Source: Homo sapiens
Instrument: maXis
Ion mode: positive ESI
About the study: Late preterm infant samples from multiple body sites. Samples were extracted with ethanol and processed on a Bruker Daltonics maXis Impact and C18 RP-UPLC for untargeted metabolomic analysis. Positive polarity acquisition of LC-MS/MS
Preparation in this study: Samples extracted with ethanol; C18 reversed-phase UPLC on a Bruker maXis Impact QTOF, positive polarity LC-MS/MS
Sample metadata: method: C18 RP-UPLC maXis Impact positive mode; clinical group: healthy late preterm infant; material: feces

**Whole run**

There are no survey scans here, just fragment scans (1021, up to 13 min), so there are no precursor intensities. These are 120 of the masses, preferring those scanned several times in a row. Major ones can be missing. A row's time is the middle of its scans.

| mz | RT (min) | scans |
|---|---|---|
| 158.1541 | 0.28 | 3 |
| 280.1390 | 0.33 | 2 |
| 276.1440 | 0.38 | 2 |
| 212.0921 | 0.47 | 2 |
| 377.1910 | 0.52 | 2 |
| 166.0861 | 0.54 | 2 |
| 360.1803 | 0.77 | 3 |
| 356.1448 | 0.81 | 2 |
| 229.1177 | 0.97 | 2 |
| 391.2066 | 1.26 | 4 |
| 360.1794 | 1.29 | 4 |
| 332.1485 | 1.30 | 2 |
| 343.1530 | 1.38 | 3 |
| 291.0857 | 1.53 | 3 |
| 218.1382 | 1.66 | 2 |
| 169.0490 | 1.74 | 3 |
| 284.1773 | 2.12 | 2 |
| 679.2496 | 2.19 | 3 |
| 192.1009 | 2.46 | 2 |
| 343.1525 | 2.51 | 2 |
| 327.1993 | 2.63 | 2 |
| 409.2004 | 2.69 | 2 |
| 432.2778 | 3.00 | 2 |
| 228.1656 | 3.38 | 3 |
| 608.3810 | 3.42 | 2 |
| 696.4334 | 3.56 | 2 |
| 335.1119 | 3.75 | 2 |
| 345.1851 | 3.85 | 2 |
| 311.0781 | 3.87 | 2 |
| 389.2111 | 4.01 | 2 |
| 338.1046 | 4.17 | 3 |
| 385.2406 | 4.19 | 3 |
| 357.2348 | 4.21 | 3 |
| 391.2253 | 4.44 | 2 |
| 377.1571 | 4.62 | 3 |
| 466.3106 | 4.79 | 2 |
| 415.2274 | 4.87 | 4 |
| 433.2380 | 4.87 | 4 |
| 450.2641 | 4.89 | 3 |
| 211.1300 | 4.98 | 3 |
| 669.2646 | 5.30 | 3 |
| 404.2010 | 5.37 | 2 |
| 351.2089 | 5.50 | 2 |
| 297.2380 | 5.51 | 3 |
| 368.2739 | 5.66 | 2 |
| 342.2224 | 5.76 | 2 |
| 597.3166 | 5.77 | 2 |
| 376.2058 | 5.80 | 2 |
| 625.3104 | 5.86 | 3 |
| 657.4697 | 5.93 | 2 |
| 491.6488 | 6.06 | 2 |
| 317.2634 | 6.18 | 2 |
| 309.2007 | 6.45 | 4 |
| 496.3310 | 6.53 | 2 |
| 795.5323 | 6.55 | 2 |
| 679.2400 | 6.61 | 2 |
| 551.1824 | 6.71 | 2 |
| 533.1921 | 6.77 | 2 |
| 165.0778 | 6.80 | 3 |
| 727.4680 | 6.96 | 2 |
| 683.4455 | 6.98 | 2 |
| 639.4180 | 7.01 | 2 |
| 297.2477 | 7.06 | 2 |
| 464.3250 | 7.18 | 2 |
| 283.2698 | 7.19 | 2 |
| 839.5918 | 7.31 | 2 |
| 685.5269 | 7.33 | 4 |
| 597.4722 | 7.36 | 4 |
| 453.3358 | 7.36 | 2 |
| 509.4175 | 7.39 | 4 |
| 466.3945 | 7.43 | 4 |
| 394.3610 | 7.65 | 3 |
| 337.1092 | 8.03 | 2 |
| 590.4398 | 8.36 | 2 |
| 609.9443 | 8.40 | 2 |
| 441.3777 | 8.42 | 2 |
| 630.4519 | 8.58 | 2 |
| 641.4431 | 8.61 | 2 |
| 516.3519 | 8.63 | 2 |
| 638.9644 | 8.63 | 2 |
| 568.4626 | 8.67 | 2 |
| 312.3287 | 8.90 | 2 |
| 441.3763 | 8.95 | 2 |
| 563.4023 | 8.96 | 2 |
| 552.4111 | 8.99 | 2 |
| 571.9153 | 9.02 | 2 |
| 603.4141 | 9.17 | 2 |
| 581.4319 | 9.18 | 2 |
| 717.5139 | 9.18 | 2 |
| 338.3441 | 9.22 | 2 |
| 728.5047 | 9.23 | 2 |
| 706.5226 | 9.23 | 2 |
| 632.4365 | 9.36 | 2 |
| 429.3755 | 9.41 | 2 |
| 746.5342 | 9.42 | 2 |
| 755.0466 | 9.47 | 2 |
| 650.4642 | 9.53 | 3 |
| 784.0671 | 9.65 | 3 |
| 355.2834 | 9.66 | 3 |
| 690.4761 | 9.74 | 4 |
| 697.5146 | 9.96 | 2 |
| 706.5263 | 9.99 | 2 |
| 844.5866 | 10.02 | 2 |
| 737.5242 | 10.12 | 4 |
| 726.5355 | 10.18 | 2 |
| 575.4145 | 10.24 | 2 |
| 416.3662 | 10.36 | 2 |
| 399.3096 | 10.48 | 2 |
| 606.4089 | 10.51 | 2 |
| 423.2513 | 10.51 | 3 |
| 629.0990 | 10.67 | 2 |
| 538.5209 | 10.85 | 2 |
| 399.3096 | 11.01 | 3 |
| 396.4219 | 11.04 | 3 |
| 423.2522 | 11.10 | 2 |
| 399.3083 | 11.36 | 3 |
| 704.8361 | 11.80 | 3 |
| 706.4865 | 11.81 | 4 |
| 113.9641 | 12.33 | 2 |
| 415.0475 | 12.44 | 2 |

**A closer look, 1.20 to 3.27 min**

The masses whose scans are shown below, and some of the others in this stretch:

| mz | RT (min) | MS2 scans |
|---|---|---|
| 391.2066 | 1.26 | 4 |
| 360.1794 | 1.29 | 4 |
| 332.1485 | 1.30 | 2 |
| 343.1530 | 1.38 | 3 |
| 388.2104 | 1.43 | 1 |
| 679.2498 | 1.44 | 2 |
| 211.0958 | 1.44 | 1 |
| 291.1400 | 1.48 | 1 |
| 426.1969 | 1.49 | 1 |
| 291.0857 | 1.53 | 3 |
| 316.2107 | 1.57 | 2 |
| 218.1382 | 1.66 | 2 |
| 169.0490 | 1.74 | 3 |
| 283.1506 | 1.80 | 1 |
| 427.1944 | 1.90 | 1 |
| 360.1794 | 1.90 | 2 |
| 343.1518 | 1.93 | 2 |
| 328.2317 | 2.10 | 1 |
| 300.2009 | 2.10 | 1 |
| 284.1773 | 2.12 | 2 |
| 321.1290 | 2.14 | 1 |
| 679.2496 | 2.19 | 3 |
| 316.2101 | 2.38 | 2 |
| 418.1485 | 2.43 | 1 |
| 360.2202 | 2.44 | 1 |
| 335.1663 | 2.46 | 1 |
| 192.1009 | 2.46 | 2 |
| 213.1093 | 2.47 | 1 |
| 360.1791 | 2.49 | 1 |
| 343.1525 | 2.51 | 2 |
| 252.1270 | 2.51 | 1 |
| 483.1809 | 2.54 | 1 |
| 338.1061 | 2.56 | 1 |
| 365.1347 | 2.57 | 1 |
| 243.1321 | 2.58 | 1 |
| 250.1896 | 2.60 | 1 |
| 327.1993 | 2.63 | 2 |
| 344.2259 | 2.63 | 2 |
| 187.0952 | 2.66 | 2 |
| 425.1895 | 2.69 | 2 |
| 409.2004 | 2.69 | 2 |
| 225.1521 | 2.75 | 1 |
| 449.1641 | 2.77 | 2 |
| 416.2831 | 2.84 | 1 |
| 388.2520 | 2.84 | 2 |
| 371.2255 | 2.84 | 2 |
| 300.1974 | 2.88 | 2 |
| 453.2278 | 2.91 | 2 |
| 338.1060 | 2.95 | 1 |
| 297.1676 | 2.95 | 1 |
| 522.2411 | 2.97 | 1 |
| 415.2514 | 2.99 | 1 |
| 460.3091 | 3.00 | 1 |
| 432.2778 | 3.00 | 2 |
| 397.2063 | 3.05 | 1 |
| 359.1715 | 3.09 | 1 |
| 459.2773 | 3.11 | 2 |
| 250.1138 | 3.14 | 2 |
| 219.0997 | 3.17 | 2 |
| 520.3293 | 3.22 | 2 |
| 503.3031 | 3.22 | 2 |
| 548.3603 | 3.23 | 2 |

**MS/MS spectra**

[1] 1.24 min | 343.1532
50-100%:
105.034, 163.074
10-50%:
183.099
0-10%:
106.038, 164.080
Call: [M+H]+ of C20H22O5; a weak lead is Di(propylene glycol) dibenzoate, CC(COCC(C)OC(=O)c1ccccc1)OC(=O)c1ccccc1 or something close to it. This scan alone may not settle the call.
Peak formulas, by exact mass:
163.074 C10H11O2+
105.034 C7H5O+
Chance of each structure for C20H22O5 [M+H]+:
Di(propylene glycol) dibenzoate, CC(COCC(C)OC(=O)c1ccccc1)OC(=O)c1ccccc1: 44%
3-(3-benzoyloxypropoxy)propyl benzoate, O=C(OCCCOCCCOC(=O)c1ccccc1)c1ccccc1: 20%
2-(2-benzoyloxypropoxy)propyl benzoate, CC(COC(=O)c1ccccc1)OCC(C)OC(=O)c1ccccc1: 12%
3-(2-benzoyloxypropoxy)propyl benzoate, CC(COCCCOC(=O)c1ccccc1)OC(=O)c1ccccc1: 9%
something else: 15%

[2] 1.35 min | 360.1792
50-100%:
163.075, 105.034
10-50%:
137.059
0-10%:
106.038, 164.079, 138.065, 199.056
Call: Elutes with scan 1, and together they fit one molecule, C20H22O5, as [M+H]+ there and [M+NH4]+ here. Tentatively Di(propylene glycol) dibenzoate, CC(COCC(C)OC(=O)c1ccccc1)OC(=O)c1ccccc1 (C20H22O5, [M+NH4]+). Likely class: Benzene and substituted derivatives.
Peak formulas, by exact mass:
163.075 C10H11O2+
137.059 C8H9O2+
105.034 C7H5O+
Chance of each structure for C20H22O5 [M+NH4]+:
Di(propylene glycol) dibenzoate, CC(COCC(C)OC(=O)c1ccccc1)OC(=O)c1ccccc1: 61%
2-(2-benzoyloxypropoxy)propyl benzoate, CC(COC(=O)c1ccccc1)OCC(C)OC(=O)c1ccccc1: 14%
2-(1-benzoyloxypropan-2-yloxy)propyl benzoate, CC(COC(=O)c1ccccc1)OC(C)COC(=O)c1ccccc1: 6%
3-(3-benzoyloxypropoxy)propyl benzoate, O=C(OCCCOCCCOC(=O)c1ccccc1)c1ccccc1: 4%
something else: 15%

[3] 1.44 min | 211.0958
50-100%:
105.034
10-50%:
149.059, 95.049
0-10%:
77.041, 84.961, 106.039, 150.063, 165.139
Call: [M+H]+ of C11H14O4, probably 2-(2-Hydroxyethoxy)ethyl benzoate, O=C(OCCOCCO)c1ccccc1. Likely class: Benzene and substituted derivatives.
Peak formulas, by exact mass:
149.059 C9H9O2+ (piece *CCOC(=O)c1ccccc1)
105.034 C7H5O+ benzoyl
95.049 C6H7O+
Chance of each structure for C11H14O4 [M+H]+:
2-(2-Hydroxyethoxy)ethyl benzoate, O=C(OCCOCCO)c1ccccc1: 74%
something else: 26%

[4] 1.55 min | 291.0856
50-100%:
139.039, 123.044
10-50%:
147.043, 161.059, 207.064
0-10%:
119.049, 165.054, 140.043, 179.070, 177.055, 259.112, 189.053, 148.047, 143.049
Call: [M+H]+ of C15H14O6, probably epicatechin, Oc1cc(O)c2c(c1)OC(c1ccc(O)c(O)c1)C(O)C2. Likely class: Flavonoids.
Peak formulas, by exact mass:
207.064 C11H11O4+ loss of C4H4O2
189.053 C11H9O3+
179.070 C10H11O3+
177.055 C10H9O3+
165.054 C9H9O3+
161.059 C10H9O2+
147.043 C9H7O2+
143.049 C10H7O+
139.039 C7H7O3+
123.044 C7H7O2+
119.049 C8H7O+
Chance of each structure for C15H14O6 [M+H]+:
epicatechin, Oc1cc(O)c2c(c1)OC(c1ccc(O)c(O)c1)C(O)C2: 82%
something else: 18%

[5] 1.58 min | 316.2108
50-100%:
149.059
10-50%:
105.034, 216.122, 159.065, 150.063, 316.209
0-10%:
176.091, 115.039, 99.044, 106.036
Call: [M+H]+ of C16H29NO5; a weak lead is COC(=O)CCC(=O)OCCN1C(C)(C)CC(O)CC1(C)C or something close to it.
Peak formulas, by exact mass:
316.209 precursor
216.122 C10H18NO4+
176.091 C7H14NO4+
159.065 C7H11O4+
149.059 C9H9O2+
115.039 C5H7O3+
105.034 C7H5O+
99.044 C5H7O2+
Chance of each structure for C16H29NO5 [M+H]+:
COC(=O)CCC(=O)OCCN1C(C)(C)CC(O)CC1(C)C: 41%
C=C(CC(=O)OC)OOCCN1C(C)(C)CC(O)CC1(C)C: 7%
COC(=O)CCC(=O)OCCN1C(C)(C)CCC(O)C1(C)C: 5%
something else: 47%

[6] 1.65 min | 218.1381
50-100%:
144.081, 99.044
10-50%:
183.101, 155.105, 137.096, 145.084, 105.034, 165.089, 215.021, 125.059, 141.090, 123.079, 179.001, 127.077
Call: Ion C10H20NO4+, likely [M+NH4]+ of C10H16O4; structure open.
Peak formulas, by exact mass:
183.101 C10H15O3+ loss of H2O + NH3
155.105 C9H15O2+ loss of CH5NO2
141.090 C8H13O2+ loss of C2H7NO2
137.096 C9H13O+
127.077 C7H11O2+ loss of C3H9NO2
125.059 C7H9O2+
123.079 C8H11O+
105.034 C7H5O+
99.044 C5H7O2+
Chance of each structure for C10H16O4 [M+NH4]+:
6,9-dioxo-decanoic acid, CC(=O)CCC(=O)CCCCC(=O)O: 32%
4-acetyl-4-hydroxyoctane-2,7-dione, CC(=O)CCC(O)(CC(C)=O)C(C)=O: 3%
something else: 65%

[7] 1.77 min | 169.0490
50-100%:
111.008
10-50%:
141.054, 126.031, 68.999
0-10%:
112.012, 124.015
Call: Tentatively 2,6-Dimethoxyquinone, COC1=CC(=O)C=C(OC)C1=O (C8H8O4, [M+H]+). Likely class: Organooxygen compounds.
Peak formulas, by exact mass:
141.054 C7H9O3+ loss of CO
111.008 C5H3O3+ loss of C3H6O
68.999 C3HO2+
Chance of each structure for C8H8O4 [M+H]+:
2,6-Dimethoxyquinone, COC1=CC(=O)C=C(OC)C1=O: 60%
2,5-Dimethoxy-1,4-benzoquinone, COC1=CC(=O)C(OC)=CC1=O: 14%
4,5-dimethoxycyclohexa-3,5-diene-1,2-dione, COC1=CC(=O)C(=O)C=C1OC: 5%
3,5-dimethoxycyclohexa-3,5-diene-1,2-dione, COC1=CC(=O)C(=O)C(OC)=C1: 4%
something else: 17%

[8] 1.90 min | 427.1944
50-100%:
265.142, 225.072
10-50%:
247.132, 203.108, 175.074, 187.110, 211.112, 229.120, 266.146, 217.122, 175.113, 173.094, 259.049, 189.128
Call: Ion C21H31O9+, likely [M+H]+ of C21H30O9; structure open.
Peak formulas, by exact mass:
265.142 C15H21O4+
247.132 C15H19O3+
229.120 C15H17O2+
217.122 C14H17O2+
211.112 C15H15O+
203.108 C13H15O2+
189.128 C13H17O+
187.110 C13H15O+
175.113 C12H15O+
175.074 C11H11O2+
173.094 C12H13O+

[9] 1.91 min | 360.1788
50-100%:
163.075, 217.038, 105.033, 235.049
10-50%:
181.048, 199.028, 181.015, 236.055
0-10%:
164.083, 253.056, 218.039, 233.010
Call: Ion formula probably C20H26NO5+. Likely class: Benzene and substituted derivatives.
Peak formulas, by exact mass:
181.048 C9H9O4+
181.015 C8H5O5+
163.075 C10H11O2+
105.033 C7H5O+

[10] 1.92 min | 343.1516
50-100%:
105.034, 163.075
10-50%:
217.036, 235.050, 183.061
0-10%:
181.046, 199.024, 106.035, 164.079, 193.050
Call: Tentatively Di(propylene glycol) dibenzoate, CC(COCC(C)OC(=O)c1ccccc1)OC(=O)c1ccccc1 (C20H22O5, [M+H]+). Likely class: Benzene and substituted derivatives. This scan alone may not settle the call.
Peak formulas, by exact mass:
193.050 C10H9O4+
163.075 C10H11O2+
105.034 C7H5O+
Chance of each structure for C20H22O5 [M+H]+:
Di(propylene glycol) dibenzoate, CC(COCC(C)OC(=O)c1ccccc1)OC(=O)c1ccccc1: 53%
2-(2-benzoyloxypropoxy)propyl benzoate, CC(COC(=O)c1ccccc1)OCC(C)OC(=O)c1ccccc1: 12%
3-(3-benzoyloxypropoxy)propyl benzoate, O=C(OCCCOCCCOC(=O)c1ccccc1)c1ccccc1: 9%
2-(1-benzoyloxypropan-2-yloxy)propyl benzoate, CC(COC(=O)c1ccccc1)OC(C)COC(=O)c1ccccc1: 5%
something else: 21%

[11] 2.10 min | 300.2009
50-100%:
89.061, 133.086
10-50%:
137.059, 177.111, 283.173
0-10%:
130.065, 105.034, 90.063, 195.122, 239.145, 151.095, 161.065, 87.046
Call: [M+NH4]+ of C12H26O7, probably Hexaethylene glycol, OCCOCCOCCOCCOCCOCCO.
Peak formulas, by exact mass:
283.173 C12H27O7+ loss of NH3
195.122 C8H19O5+ (piece *OCCOCCOCCOCCO)
151.095 C6H15O4+ (piece *OCCOCCOCCO)
137.059 C8H9O2+
133.086 C6H13O3+ (piece *CCOCCOCCO)
105.034 C7H5O+
89.061 C4H9O2+ (piece *CCOCCO)
Chance of each structure for C12H26O7 [M+NH4]+:
Hexaethylene glycol, OCCOCCOCCOCCOCCOCCO: 79%
something else: 21%

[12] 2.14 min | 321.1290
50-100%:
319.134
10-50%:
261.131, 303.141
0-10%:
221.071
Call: Elutes with scan 11, and the two masses fit one molecule, C12H26O7, as [M+NH4]+ there and [M+K]+ here. So this ion is probably C12H26KO7+.

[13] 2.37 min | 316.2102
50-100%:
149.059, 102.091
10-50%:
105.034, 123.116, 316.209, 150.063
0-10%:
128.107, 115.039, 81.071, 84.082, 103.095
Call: Ion C16H30NO5+, likely [M+H]+ of C16H29NO5; structure open. Likely class: Fatty Acyls.
Peak formulas, by exact mass:
316.209 precursor
149.059 C9H9O2+
128.107 C7H14NO+
123.116 C9H15+
115.039 C5H7O3+
105.034 C7H5O+
102.091 C5H12NO+
84.082 C5H10N+
81.071 C6H9+
Chance of each structure for C16H29NO5 [M+H]+:
COC(=O)CCC(=O)OCCN1C(C)(C)CC(O)CC1(C)C: 21%
COC(=O)CCC(=O)OC1CC(C)(C)N(CCO)C(C)(C)C1 (in silico): 6%
something else: 73%

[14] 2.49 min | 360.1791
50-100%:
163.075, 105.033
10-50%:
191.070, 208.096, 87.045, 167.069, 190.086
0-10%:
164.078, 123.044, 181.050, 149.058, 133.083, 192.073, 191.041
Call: Ion formula probably C20H26NO5+.
Peak formulas, by exact mass:
208.096 C11H14NO3+
191.070 C11H11O3+
190.086 C11H12NO2+
181.050 C9H9O4+
167.069 C9H11O3+
163.075 C10H11O2+
123.044 C7H7O2+
105.033 C7H5O+
87.045 C4H7O2+

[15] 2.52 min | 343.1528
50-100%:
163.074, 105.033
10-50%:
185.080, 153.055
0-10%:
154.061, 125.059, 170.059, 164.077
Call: Tentatively Di(propylene glycol) dibenzoate, CC(COCC(C)OC(=O)c1ccccc1)OC(=O)c1ccccc1 (C20H22O5, [M+H]+). Likely class: Benzene and substituted derivatives.
Peak formulas, by exact mass:
185.080 C9H13O4+
163.074 C10H11O2+
153.055 C8H9O3+
125.059 C7H9O2+
105.033 C7H5O+
Chance of each structure for C20H22O5 [M+H]+:
Di(propylene glycol) dibenzoate, CC(COCC(C)OC(=O)c1ccccc1)OC(=O)c1ccccc1: 58%
2-(2-benzoyloxypropoxy)propyl benzoate, CC(COC(=O)c1ccccc1)OCC(C)OC(=O)c1ccccc1: 11%
3-(3-benzoyloxypropoxy)propyl benzoate, O=C(OCCCOCCCOC(=O)c1ccccc1)c1ccccc1: 10%
2-(1-benzoyloxypropan-2-yloxy)propyl benzoate, CC(COC(=O)c1ccccc1)OC(C)COC(=O)c1ccccc1: 9%
something else: 12%

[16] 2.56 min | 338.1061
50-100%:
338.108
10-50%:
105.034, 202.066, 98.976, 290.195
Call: Ion formula probably C18H18NaO5+. What was isolated is the M+1 isotope of that ion.

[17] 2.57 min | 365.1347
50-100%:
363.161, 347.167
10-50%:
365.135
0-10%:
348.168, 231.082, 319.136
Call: Elutes with scan 15, and together they fit one molecule, C20H22O5, as [M+H]+ there and [M+Na]+ here. So this ion is probably C20H22NaO5+.

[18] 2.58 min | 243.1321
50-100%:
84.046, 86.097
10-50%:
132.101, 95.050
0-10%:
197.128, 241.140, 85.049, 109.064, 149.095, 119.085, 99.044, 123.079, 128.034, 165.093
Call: Ion C11H19N2O4+, likely [M+H]+ of C11H18N2O4; structure open. Likely class: Carboxylic acids and derivatives.
Peak formulas, by exact mass:
197.128 C10H17N2O2+ loss of CH2O2
149.095 C10H13O+ loss of CH6N2O3
132.101 C6H14NO2+
128.034 C5H6NO3+
123.079 C8H11O+
119.085 C9H11+
109.064 C7H9O+
99.044 C5H7O2+
95.050 C6H7O+
86.097 C5H12N+
84.046 C4H6NO+
Chance of each structure for C11H18N2O4 [M+H]+:
Pyroglutamylleucine, CC(C)CC(NC(=O)C1CCC(=O)N1)C(=O)O: 26%
something else: 74%

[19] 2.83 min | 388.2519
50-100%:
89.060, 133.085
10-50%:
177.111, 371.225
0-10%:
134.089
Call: Tentatively Octaethylene glycol, OCCOCCOCCOCCOCCOCCOCCOCCO (C16H34O9, [M+NH4]+). This scan alone may not settle the call.
Peak formulas, by exact mass:
371.225 C16H35O9+ loss of NH3
177.111 C8H17O4+
133.085 C6H13O3+
89.060 C4H9O2+
Chance of each structure for C16H34O9 [M+NH4]+:
Octaethylene glycol, OCCOCCOCCOCCOCCOCCOCCOCCO: 68%
something else: 32%

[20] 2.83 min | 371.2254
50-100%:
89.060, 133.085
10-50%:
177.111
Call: Elutes with scan 19, and the two masses fit one molecule, C16H34O9, as [M+NH4]+ there and [M+H]+ here. [M+H]+ of C16H34O9: Octaethylene glycol, OCCOCCOCCOCCOCCOCCOCCOCCO. Likely class: Organooxygen compounds.
Peak formulas, by exact mass:
177.111 C8H17O4+ (piece *CCOCCOCCOCCO)
133.085 C6H13O3+ (piece *CCOCCOCCO)
89.060 C4H9O2+ (piece *CCOCCO)
Chance of each structure for C16H34O9 [M+H]+:
Octaethylene glycol, OCCOCCOCCOCCOCCOCCOCCOCCO: 91%
something else: 9%

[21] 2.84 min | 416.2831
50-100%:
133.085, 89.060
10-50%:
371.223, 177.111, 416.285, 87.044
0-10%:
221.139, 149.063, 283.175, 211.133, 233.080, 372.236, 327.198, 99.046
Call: Ion C18H42NO9+, likely [M+NH4]+ of C18H38O9; structure open. Likely class: Organooxygen compounds.
Peak formulas, by exact mass:
416.285 precursor
371.223 C16H35O9+ loss of C2H7N
327.198 C14H31O8+ loss of C4H11NO
283.175 C12H27O7+
221.139 C10H21O5+
211.133 C12H19O3+
177.111 C8H17O4+
133.085 C6H13O3+
99.046 C5H7O2+
89.060 C4H9O2+
87.044 C4H7O2+
Chance of each structure for C18H38O9 [M+NH4]+:
3,6,9,12,15,18,21,24-octaoxahexacosan-1-ol, CCOCCOCCOCCOCCOCCOCCOCCOCCO: 41%
something else: 59%

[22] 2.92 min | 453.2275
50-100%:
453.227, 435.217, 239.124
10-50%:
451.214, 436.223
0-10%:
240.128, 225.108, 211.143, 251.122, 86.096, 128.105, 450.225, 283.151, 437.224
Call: Ion C19H34N4NaO7+, likely [M+Na]+ of C19H34N4O7; structure open. Another ion of the same compound would help confirm this.
Peak formulas, by exact mass:
453.227 precursor
435.217 C19H32N4NaO6+ loss of H2O
86.096 C5H12N+

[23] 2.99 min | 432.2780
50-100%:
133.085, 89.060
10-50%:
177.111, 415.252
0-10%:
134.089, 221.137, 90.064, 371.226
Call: [M+NH4]+ of C18H38O10, probably Nonaethylene glycol, OCCOCCOCCOCCOCCOCCOCCOCCOCCO. Likely class: Organooxygen compounds.
Peak formulas, by exact mass:
415.252 C18H39O10+ loss of NH3
371.226 C16H35O9+ (piece *OCCOCCOCCOCCOCCOCCOCCOCCO)
221.137 C10H21O5+ (piece *CCOCCOCCOCCOCCO)
177.111 C8H17O4+ (piece *CCOCCOCCOCCO)
133.085 C6H13O3+ (piece *CCOCCOCCO)
89.060 C4H9O2+ (piece *CCOCCO)
Chance of each structure for C18H38O10 [M+NH4]+:
Nonaethylene glycol, OCCOCCOCCOCCOCCOCCOCCOCCOCCO: 79%
something else: 21%

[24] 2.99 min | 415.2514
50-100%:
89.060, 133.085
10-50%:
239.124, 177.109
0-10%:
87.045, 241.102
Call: Elutes with scan 23, and together they fit one molecule, C18H38O10, as [M+NH4]+ there and [M+H]+ here. [M+H]+ of C18H38O10, probably Nonaethylene glycol, OCCOCCOCCOCCOCCOCCOCCOCCOCCO. Likely class: Organooxygen compounds.
Peak formulas, by exact mass:
133.085 C6H13O3+ (piece *CCOCCOCCO)
89.060 C4H9O2+ (piece *CCOCCO)
87.045 C4H7O2+
Chance of each structure for C18H38O10 [M+H]+:
Nonaethylene glycol, OCCOCCOCCOCCOCCOCCOCCOCCOCCO: 82%
something else: 18%

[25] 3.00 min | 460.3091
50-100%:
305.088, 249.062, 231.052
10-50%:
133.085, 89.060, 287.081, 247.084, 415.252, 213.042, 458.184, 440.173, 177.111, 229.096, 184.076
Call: Ion formula probably C20H46NO10+. This scan alone may not settle the call.

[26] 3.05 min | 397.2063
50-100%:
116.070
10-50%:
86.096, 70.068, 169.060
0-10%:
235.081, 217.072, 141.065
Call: Ion formula probably C18H29N4O6+. This scan alone may not settle the call.
Peak formulas, by exact mass:
235.081 C10H11N4O3+
169.060 C7H9N2O3+
141.065 C6H9N2O2+
116.070 C5H10NO2+
86.096 C5H12N+
Chance of each structure for C18H28N4O6 [M+H]+:
CC(C)CC(NC(=O)CNC(=O)C1CCC(=O)N1)C(=O)N1CCCC1C(=O)O (in silico): 10%
CCC(C)C(NC(=O)CNC(=O)C1CCC(=O)N1)C(=O)N1CCCC1C(=O)O (in silico): 4%
something else: 86%

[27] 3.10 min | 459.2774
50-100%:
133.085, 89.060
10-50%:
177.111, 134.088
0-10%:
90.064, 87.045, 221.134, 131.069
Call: [M+H]+ of C20H42O11, probably decaethylene glycol, OCCOCCOCCOCCOCCOCCOCCOCCOCCOCCO. Likely class: Organooxygen compounds.
Peak formulas, by exact mass:
221.134 C17H17+
177.111 C8H17O4+ (piece *CCOCCOCCOCCO)
133.085 C6H13O3+ (piece *CCOCCOCCO)
131.069 C6H11O3+
89.060 C4H9O2+ (piece *CCOCCO)
87.045 C4H7O2+
Chance of each structure for C20H42O11 [M+H]+:
decaethylene glycol, OCCOCCOCCOCCOCCOCCOCCOCCOCCOCCO: 88%
something else: 12%

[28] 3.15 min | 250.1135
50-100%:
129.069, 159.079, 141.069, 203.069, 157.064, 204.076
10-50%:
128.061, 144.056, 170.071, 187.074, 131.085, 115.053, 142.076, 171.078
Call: Ion formula probably C14H17O4+. What was isolated is the M+1 isotope of that ion.

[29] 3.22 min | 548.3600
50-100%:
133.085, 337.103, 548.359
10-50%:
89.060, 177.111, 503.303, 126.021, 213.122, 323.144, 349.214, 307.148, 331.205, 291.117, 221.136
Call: Ion C24H54NO12+, likely [M+NH4]+ of C24H50O12; structure open. This scan alone may not settle the call.
Peak formulas, by exact mass:
548.359 precursor
503.303 C22H47O12+ loss of C2H7N
221.136 C10H21O5+
177.111 C8H17O4+
133.085 C6H13O3+
89.060 C4H9O2+
Chance of each structure for C24H50O12 [M+NH4]+:
CCOCCOCCOCCOCCOCCOCCOCCOCCOCCOCCOCCO (in silico): 10%
something else: 90%

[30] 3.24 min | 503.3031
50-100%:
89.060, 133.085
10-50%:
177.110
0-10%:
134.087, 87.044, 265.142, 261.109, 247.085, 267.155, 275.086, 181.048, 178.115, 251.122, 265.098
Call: [M+H]+ of C22H46O12, probably undecaethylene glycol, OCCOCCOCCOCCOCCOCCOCCOCCOCCOCCOCCO. Likely class: Organooxygen compounds. This scan alone may not settle the call.
Peak formulas, by exact mass:
265.142 C15H21O4+
261.109 C15H17O4+
181.048 C9H9O4+
177.110 C8H17O4+ (piece *CCOCCOCCOCCO)
133.085 C6H13O3+ (piece *CCOCCOCCO)
89.060 C4H9O2+ (piece *CCOCCO)
87.044 C4H7O2+
Chance of each structure for C22H46O12 [M+H]+:
undecaethylene glycol, OCCOCCOCCOCCOCCOCCOCCOCCOCCOCCOCCO: 73%
something else: 27%

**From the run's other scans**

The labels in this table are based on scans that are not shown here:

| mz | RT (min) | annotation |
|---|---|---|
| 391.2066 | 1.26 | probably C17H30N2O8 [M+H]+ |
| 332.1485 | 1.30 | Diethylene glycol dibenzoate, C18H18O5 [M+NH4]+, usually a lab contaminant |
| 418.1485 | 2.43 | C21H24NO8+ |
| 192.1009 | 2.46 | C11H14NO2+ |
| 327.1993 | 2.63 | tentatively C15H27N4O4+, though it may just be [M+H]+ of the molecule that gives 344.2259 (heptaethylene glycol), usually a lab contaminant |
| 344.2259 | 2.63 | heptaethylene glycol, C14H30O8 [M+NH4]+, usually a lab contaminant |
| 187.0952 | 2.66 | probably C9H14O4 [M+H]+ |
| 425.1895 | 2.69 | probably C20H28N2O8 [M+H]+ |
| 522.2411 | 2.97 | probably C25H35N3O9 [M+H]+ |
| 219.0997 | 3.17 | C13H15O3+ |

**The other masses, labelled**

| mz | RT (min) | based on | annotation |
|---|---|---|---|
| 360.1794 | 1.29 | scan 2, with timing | probably [M+NH4]+ of the molecule that gives 343.1530 (tentatively Di(propylene glycol) dibenzoate or an isomer), usually a lab contaminant |
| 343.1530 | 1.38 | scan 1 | tentatively Di(propylene glycol) dibenzoate or an isomer, C20H22O5 [M+H]+, usually a lab contaminant |
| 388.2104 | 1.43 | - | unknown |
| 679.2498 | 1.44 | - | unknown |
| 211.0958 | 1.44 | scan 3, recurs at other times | likely 2-(2-Hydroxyethoxy)ethyl benzoate, C11H14O4 [M+H]+, usually a lab contaminant (perhaps background, or a peak's tail) |
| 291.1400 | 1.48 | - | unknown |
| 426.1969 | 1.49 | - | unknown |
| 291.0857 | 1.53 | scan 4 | likely epicatechin, C15H14O6 [M+H]+ |
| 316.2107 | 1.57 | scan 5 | tentatively COC(=O)CCC(=O)OCCN1C(C)(C)CC(O)CC1(C)C or an isomer, C16H29NO5 [M+H]+, usually a lab contaminant |
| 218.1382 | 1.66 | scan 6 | probably C10H16O4 [M+NH4]+ |
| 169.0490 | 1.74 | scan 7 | tentatively 2,6-Dimethoxyquinone, C8H8O4 [M+H]+ |
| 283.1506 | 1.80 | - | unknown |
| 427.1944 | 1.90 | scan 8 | probably C21H30O9 [M+H]+ |
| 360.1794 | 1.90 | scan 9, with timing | probably [M+NH4]+ of the molecule that gives 343.1518 (tentatively Di(propylene glycol) dibenzoate), usually a lab contaminant |
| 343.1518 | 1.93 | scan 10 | tentatively Di(propylene glycol) dibenzoate, C20H22O5 [M+H]+, usually a lab contaminant |
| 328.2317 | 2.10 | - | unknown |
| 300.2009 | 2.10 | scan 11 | likely Hexaethylene glycol, C12H26O7 [M+NH4]+, usually a lab contaminant |
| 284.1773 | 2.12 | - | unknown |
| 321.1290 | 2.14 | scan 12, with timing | probably [M+K]+ of the molecule that gives 300.2009 (likely Hexaethylene glycol), usually a lab contaminant |
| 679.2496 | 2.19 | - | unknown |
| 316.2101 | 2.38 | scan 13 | probably C16H29NO5 [M+H]+ |
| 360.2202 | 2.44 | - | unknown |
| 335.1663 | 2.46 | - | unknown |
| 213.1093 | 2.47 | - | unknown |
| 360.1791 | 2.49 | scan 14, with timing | probably [M+NH4]+ of the molecule that gives 343.1525 (tentatively Di(propylene glycol) dibenzoate), usually a lab contaminant |
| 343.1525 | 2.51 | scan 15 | tentatively Di(propylene glycol) dibenzoate, C20H22O5 [M+H]+, usually a lab contaminant |
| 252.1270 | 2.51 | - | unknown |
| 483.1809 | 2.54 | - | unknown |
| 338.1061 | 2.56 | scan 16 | perhaps an isotope peak of C18H18NaO5+ |
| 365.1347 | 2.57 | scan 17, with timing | probably [M+Na]+ of the molecule that gives 343.1525 (tentatively Di(propylene glycol) dibenzoate), usually a lab contaminant |
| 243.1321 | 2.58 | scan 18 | probably C11H18N2O4 [M+H]+ |
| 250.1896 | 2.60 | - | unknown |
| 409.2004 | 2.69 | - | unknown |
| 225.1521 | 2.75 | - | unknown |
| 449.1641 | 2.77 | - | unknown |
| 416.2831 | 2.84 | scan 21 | probably C18H38O9 [M+NH4]+ |
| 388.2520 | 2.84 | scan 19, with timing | probably [M+NH4]+ of the molecule that gives 371.2255 (Octaethylene glycol), usually a lab contaminant |
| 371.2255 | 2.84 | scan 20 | Octaethylene glycol, C16H34O9 [M+H]+, usually a lab contaminant |
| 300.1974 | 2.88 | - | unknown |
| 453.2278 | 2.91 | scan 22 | probably C19H34N4O7 [M+Na]+ |
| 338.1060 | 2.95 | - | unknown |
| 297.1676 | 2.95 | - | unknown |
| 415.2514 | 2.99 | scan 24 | likely Nonaethylene glycol, C18H38O10 [M+H]+, usually a lab contaminant |
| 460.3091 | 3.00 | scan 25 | tentatively C20H46NO10+ |
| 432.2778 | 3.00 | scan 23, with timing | probably [M+NH4]+ of the molecule that gives 415.2514 (likely Nonaethylene glycol), usually a lab contaminant |
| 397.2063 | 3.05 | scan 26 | tentatively C18H29N4O6+ |
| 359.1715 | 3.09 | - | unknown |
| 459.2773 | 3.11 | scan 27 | likely decaethylene glycol, C20H42O11 [M+H]+, usually a lab contaminant |
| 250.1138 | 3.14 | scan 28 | perhaps an isotope peak of C14H17O4+ |
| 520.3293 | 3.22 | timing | probably [M+NH4]+ of the molecule that gives 503.3031 (likely undecaethylene glycol), usually a lab contaminant |
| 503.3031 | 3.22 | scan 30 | likely undecaethylene glycol, C22H46O12 [M+H]+, usually a lab contaminant |
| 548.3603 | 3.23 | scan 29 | probably C24H50O12 [M+NH4]+ |

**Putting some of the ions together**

- At 1.38 min, 2 masses probably come from one molecule, tentatively Di(propylene glycol) dibenzoate or an isomer (C20H22O5), usually a lab contaminant: 343.1530 [M+H]+ and 360.1794 [M+NH4]+.
- At 1.93 min, 2 masses probably come from one molecule, tentatively Di(propylene glycol) dibenzoate (C20H22O5), usually a lab contaminant: 343.1518 [M+H]+ and 360.1794 [M+NH4]+.
- At 2.10 min, 2 masses probably come from one molecule, likely Hexaethylene glycol (C12H26O7), usually a lab contaminant: 300.2009 [M+NH4]+ and 321.1290 [M+K]+.
- At 2.51 min, 3 masses probably come from one molecule, tentatively Di(propylene glycol) dibenzoate (C20H22O5), usually a lab contaminant: 343.1525 [M+H]+, 365.1347 [M+Na]+ and 360.1791 [M+NH4]+.
- At 2.84 min, 2 masses probably come from one molecule, Octaethylene glycol (C16H34O9), usually a lab contaminant: 371.2255 [M+H]+ and 388.2520 [M+NH4]+.
- At 2.99 min, 2 masses probably come from one molecule, likely Nonaethylene glycol (C18H38O10), usually a lab contaminant: 415.2514 [M+H]+ and 432.2778 [M+NH4]+.
- At 3.22 min, 2 masses probably come from one molecule, likely undecaethylene glycol (C22H46O12), usually a lab contaminant: 503.3031 [M+H]+ and 520.3293 [M+NH4]+.